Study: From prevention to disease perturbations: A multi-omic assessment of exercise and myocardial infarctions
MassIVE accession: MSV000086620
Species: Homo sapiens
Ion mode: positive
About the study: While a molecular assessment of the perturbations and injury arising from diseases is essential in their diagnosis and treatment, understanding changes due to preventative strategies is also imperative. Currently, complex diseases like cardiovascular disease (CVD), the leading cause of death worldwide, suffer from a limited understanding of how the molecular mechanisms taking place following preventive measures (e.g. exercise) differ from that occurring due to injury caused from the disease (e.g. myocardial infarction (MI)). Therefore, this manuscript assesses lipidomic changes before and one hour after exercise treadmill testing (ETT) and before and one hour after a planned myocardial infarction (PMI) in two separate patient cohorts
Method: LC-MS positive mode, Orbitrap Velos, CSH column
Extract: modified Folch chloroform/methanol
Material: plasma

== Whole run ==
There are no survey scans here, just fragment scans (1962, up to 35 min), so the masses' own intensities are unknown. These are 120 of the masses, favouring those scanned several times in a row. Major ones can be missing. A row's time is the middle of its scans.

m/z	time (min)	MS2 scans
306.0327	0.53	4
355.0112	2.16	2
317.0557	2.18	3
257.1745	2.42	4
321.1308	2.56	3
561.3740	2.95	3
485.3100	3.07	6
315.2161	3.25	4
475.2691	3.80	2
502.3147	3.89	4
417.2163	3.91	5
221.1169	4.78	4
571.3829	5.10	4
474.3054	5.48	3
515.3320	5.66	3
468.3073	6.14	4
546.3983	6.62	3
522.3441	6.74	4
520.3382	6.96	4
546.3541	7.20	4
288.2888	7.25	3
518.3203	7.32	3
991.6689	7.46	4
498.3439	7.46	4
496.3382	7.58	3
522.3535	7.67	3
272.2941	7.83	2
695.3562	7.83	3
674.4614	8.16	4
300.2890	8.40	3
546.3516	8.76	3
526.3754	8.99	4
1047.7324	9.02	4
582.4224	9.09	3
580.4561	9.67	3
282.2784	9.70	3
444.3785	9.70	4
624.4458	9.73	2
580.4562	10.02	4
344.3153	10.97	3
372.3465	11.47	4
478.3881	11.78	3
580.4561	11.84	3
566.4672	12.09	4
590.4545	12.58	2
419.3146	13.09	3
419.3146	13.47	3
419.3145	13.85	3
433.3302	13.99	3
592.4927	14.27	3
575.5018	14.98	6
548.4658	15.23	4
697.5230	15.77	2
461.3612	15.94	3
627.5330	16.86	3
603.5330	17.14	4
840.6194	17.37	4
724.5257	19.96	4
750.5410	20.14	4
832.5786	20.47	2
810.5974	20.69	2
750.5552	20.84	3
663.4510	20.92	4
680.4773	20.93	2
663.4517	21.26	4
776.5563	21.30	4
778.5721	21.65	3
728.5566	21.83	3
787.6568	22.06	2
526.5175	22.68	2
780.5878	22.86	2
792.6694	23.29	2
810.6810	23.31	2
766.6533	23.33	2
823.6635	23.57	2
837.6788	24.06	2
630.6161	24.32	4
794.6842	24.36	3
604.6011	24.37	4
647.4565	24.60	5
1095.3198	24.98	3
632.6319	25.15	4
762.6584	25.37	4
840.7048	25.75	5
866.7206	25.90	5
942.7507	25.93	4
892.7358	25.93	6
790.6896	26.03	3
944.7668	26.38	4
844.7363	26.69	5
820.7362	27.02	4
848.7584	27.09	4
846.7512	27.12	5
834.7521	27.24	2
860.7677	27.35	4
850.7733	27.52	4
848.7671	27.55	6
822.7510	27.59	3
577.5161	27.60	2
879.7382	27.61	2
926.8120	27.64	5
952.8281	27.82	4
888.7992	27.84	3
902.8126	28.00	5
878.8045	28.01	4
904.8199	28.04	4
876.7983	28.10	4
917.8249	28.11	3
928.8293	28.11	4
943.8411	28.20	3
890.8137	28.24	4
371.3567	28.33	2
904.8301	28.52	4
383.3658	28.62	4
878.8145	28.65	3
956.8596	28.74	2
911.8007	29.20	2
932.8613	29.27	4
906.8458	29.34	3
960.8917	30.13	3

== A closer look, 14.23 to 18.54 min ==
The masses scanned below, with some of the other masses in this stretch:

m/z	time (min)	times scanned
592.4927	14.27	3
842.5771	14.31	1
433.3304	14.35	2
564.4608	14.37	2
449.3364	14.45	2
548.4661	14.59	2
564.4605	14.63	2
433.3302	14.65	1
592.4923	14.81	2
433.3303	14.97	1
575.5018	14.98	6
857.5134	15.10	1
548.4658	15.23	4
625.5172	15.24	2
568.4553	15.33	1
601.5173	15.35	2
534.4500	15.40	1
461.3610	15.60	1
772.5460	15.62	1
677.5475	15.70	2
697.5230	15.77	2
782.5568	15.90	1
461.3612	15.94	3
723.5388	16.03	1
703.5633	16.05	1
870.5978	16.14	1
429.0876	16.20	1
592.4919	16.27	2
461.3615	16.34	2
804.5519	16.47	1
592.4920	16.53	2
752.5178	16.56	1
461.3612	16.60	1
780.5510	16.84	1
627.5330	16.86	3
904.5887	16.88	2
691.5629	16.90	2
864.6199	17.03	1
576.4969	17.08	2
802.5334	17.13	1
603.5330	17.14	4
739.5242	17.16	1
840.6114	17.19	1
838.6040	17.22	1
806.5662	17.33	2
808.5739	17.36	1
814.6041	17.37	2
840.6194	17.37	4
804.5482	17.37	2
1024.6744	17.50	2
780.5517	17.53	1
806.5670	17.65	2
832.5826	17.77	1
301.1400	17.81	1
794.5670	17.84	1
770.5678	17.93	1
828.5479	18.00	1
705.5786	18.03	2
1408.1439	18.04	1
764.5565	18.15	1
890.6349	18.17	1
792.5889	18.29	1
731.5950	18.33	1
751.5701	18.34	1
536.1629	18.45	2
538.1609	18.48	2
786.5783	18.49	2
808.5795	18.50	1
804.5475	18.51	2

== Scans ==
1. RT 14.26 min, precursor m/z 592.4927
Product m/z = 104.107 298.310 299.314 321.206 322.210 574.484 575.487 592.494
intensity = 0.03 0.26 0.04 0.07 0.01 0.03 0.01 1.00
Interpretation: Assigned product ions: 574.484 C36H64NO4+, 321.206 C19H29O4+, 298.310 C19H40NO+, 104.107 C5H14NO+. Formula only (level 4): C36H65NO5, [M+H]+.

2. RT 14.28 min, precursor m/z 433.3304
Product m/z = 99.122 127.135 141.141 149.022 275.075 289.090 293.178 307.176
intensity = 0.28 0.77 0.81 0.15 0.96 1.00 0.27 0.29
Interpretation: Tentative composition C27H45O4+. This scan alone may not settle the call. Much of the strong signal is not assigned to this ion.

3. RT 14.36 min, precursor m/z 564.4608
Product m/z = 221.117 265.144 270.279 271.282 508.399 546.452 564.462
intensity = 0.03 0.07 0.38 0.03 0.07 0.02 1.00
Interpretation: Assigned product ions: 508.399 C30H54NO5+, 270.279 C17H36NO+, 265.144 C15H21O4+, 221.117 C13H17O3+. Ion C34H62NO5+; neutral C34H61NO5, RDBE 5; structure open.

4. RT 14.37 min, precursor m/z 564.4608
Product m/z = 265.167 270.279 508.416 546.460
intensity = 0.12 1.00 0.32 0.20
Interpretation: Tentative formulas, best first: C34H62NO5+ 0.70. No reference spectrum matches.

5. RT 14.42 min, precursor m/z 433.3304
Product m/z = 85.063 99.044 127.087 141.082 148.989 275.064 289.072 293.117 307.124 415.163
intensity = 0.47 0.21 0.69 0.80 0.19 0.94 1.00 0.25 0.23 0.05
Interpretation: Tentative composition C27H45O4+. This scan alone may not settle the call. Much of the strong signal is not assigned to this ion.

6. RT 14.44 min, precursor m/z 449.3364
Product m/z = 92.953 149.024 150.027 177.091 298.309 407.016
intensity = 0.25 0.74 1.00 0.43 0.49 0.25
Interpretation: Tentative composition C26H45N2O4+. This scan alone may not settle the call.

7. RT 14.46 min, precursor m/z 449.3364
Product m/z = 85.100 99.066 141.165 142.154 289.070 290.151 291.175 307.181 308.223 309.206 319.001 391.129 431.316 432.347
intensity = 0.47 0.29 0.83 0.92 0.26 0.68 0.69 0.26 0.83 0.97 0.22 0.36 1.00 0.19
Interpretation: Tentative composition C26H45N2O4+. This scan alone may not settle the call. Much of the strong signal is not assigned to this ion.

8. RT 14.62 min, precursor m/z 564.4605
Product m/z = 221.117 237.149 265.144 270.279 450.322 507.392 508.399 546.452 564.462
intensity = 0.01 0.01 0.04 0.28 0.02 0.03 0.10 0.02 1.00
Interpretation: Peaks explained: 546.452 C34H60NO4+, 508.399 C30H54NO5+, 450.322 C26H44NO5+, 270.279 C17H36NO+, 265.144 C15H21O4+, 221.117 C13H17O3+. Level 4: C34H61NO5 | [M+H]+.

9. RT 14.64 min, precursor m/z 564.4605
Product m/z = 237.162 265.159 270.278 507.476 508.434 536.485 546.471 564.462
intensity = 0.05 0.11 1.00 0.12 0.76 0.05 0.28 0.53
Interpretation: Tentative formulas, best first: C34H62NO5+ 0.73. Assuming C34H62NO5+: peaks explained: 508.434 C31H58NO4+, 270.278 C17H36NO+, 265.159 C19H21O+. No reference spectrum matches.

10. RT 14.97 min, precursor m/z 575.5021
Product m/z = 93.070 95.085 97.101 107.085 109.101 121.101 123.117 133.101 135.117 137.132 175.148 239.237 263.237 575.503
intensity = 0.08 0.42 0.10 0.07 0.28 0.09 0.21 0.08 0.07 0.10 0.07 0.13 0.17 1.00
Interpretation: Fragment formulas: 123.117 C9H15+, 109.101 C8H13+, 95.085 C7H11+. The ion is C37H67O4+. Class: Glycerolipids.

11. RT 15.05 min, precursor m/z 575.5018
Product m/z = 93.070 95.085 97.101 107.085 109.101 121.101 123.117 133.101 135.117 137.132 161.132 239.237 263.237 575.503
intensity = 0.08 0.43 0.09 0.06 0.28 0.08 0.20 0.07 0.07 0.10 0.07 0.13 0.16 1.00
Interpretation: Assigned ions: 109.101 C8H13+, 95.085 C7H11+. The ion is C37H67O4+. Class: Glycerolipids.

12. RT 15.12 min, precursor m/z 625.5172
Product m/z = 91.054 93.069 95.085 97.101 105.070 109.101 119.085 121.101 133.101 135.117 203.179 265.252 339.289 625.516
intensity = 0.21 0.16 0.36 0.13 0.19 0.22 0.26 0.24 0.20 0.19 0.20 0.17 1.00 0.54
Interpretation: Ion C41H69O4+, likely [M+H-H2O]+ of C41H70O5; structure open. Class: Glycerolipids.

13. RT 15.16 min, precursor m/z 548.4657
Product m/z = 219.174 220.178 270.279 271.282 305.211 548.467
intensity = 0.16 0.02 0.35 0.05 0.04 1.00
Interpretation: Assigned product ions: 270.279 C17H36NO+, 219.174 C15H23O+. Precursor ion composition C34H62NO4+; no structure assigned.

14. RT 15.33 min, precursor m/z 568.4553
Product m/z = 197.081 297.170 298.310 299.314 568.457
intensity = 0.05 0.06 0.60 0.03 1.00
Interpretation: Formula only (level 4): C33H61NO6, [M+H]+.

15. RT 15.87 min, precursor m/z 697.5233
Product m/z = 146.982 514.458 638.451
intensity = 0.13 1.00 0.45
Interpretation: Fragment formulas: 638.451 C34H66NNaO6P+, 514.458 C32H61NNaO2+, 146.982 C2H5NaO4P+. [M+Na]+ of SM 32:1;O2, C37H75N2O6P.

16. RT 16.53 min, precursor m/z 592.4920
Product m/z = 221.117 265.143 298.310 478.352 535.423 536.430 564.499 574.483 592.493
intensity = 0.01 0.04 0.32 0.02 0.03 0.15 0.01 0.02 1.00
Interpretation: Assigned ions: 574.483 C36H64NO4+, 536.430 C32H58NO5+, 298.310 C19H40NO+, 265.143 C15H21O4+. Level 4: C36H65NO5 | [M+H]+.

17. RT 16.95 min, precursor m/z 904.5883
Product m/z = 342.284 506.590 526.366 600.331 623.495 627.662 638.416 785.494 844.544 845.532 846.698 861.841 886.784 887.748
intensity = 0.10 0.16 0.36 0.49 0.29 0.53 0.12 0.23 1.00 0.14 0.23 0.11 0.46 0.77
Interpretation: Fragments: 785.494 C42H74O11P+, 600.331 C30H51NO9P+, 526.366 C29H53NO5P+. Tentative composition C47H87NO13P+.

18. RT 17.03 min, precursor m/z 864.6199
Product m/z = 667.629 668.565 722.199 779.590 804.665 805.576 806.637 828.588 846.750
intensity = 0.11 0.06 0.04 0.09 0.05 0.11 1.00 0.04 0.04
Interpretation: Tentative composition C46H90NO11S+. This scan alone may not settle the call.

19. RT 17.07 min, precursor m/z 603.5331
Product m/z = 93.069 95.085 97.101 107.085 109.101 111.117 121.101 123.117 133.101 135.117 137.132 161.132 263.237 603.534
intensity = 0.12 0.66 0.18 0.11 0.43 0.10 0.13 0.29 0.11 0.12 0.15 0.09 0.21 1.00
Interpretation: Ion C39H71O4+, likely [M+H-H2O]+ of C39H72O5; structure open. Class: Glycerolipids.

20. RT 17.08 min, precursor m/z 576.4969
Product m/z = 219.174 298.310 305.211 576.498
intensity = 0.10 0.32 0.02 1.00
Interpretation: Precursor ion composition C36H66NO4+; no structure assigned.

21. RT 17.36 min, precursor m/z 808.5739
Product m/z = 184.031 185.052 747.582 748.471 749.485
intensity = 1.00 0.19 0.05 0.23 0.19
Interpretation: A weak lead: PC 38:6, C46H80NO8P, [M+H]+. What was isolated is the M+2 isotope of that ion.

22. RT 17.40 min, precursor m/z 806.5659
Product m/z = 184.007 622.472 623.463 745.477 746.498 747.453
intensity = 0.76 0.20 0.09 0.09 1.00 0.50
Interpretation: Tentative composition C46H81NO8P+. This scan alone may not settle the call. Much of the strong signal is not assigned to this ion.

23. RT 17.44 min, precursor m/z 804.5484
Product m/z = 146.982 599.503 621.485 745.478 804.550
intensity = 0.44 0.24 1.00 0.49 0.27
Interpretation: Ion C44H80NNaO8P+, likely [M+Na]+ of C44H80NO8P; structure open. Class: Glycerophospholipids.

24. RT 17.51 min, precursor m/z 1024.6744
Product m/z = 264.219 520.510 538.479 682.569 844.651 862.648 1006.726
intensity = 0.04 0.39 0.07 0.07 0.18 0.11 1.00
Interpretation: Tentative composition C52H98NO18+. This scan alone may not settle the call. Much of the strong signal is not assigned to this ion.

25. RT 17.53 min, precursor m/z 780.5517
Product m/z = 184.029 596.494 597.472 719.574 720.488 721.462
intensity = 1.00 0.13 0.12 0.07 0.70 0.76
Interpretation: Probably PC 36:5, C44H78NO8P, as [M+H]+.

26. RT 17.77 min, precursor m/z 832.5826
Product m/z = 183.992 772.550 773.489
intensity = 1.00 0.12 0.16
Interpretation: Tentative composition C48H83NO8P+.

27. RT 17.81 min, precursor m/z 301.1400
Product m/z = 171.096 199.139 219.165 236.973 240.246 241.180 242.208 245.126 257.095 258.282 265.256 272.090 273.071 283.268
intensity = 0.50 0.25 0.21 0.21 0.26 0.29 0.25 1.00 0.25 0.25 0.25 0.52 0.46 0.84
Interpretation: Tentative composition C16H22NaO4+. This scan alone may not settle the call.

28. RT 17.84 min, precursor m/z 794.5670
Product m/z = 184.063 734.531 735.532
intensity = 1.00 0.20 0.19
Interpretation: Tentative composition C45H81NO8P+. This scan alone may not settle the call.

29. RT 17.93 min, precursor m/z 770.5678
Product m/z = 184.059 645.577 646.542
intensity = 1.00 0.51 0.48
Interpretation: Tentative composition C43H81NO8P+. Class: Glycerophospholipids.

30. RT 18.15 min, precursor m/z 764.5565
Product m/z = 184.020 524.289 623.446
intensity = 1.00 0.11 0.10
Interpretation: Tentative composition C44H79NO7P+. Much of the strong signal is not assigned to this ion.

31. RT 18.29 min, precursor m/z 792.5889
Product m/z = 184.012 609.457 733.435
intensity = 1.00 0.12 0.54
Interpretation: Tentative composition C46H83NO7P+. This scan alone may not settle the call.

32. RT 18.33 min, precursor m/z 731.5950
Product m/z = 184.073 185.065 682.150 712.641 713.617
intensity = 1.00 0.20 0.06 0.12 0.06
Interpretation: A weak lead: SM 36:2;O2, C41H81N2O6P, [M+H]+. What was isolated is the M+2 isotope of that ion.

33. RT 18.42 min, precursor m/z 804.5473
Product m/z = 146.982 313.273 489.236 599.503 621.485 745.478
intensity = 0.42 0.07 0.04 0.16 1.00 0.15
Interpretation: Ion C44H80NNaO8P+, likely [M+Na]+ of C44H80NO8P; structure open. Class: Glycerophospholipids.

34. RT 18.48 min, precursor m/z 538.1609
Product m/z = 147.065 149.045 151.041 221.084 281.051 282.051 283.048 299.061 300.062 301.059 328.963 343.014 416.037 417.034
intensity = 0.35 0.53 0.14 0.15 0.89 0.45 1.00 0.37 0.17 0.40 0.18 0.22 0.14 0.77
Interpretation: By mass alone: 149.045 C5H9O5+, 147.065 C6H11O4+. No formula scored well. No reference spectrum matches.

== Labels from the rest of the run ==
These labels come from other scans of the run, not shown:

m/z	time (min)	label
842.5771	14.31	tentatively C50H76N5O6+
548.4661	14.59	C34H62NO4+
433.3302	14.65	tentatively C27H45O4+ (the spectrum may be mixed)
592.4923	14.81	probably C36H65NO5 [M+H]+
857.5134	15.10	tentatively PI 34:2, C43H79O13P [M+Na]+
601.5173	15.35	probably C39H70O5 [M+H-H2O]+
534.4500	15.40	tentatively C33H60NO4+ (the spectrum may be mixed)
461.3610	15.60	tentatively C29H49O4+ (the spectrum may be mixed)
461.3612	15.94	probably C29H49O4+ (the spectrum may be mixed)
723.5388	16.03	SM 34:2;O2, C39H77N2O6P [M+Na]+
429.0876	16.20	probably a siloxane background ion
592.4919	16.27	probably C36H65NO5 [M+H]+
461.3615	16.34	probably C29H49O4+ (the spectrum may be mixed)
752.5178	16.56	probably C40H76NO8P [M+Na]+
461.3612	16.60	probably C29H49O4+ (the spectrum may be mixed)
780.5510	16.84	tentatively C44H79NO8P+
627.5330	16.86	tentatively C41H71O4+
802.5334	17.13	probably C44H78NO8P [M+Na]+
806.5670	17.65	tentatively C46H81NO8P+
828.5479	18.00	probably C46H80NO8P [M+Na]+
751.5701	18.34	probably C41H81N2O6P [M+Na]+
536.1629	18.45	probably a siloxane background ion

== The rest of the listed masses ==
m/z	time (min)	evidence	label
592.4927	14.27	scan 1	probably C36H65NO5 [M+H]+
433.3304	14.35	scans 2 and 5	tentatively C27H45O4+ (the spectrum may be mixed)
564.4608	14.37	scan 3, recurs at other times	C34H62NO5+ (perhaps background, or a peak's tail)
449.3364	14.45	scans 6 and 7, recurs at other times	tentatively C26H45N2O4+ (perhaps background, or a peak's tail)
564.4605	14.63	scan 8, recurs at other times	probably C34H61NO5 [M+H]+ (perhaps background, or a peak's tail)
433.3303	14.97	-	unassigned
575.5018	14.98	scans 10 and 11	C37H67O4+
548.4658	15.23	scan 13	C34H62NO4+
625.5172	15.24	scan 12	probably C41H70O5 [M+H-H2O]+
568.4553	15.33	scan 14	probably C33H61NO6 [M+H]+
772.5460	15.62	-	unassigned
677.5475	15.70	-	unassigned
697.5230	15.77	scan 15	SM 32:1;O2, C37H75N2O6P [M+Na]+
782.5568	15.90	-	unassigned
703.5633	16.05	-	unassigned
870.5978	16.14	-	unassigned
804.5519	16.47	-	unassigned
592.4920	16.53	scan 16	probably C36H65NO5 [M+H]+
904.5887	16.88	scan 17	tentatively C47H87NO13P+
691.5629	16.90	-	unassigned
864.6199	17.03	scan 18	tentatively C46H90NO11S+
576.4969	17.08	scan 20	C36H66NO4+
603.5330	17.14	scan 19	probably C39H72O5 [M+H-H2O]+
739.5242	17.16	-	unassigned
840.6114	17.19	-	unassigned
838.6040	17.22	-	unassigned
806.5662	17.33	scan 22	tentatively C46H81NO8P+ (the spectrum may be mixed)
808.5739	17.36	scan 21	perhaps an isotope peak of C46H81NO8P+
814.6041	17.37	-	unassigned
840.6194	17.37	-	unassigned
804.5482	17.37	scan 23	probably C44H80NO8P [M+Na]+
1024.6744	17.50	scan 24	tentatively C52H98NO18+ (the spectrum may be mixed)
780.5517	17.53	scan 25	likely PC 36:5, C44H78NO8P [M+H]+
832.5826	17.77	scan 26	tentatively C48H83NO8P+
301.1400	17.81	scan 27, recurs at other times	tentatively C16H22NaO4+ (perhaps background, or a peak's tail)
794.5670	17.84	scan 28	tentatively C45H81NO8P+
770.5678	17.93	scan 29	tentatively C43H81NO8P+
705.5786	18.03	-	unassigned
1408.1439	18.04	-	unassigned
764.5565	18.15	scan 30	tentatively C44H79NO7P+ (the spectrum may be mixed)
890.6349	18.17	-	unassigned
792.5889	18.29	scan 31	tentatively C46H83NO7P+
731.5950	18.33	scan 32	perhaps an isotope peak of C41H82N2O6P+
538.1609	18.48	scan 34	unassigned
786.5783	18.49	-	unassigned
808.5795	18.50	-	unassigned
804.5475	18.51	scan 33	probably C44H80NO8P [M+Na]+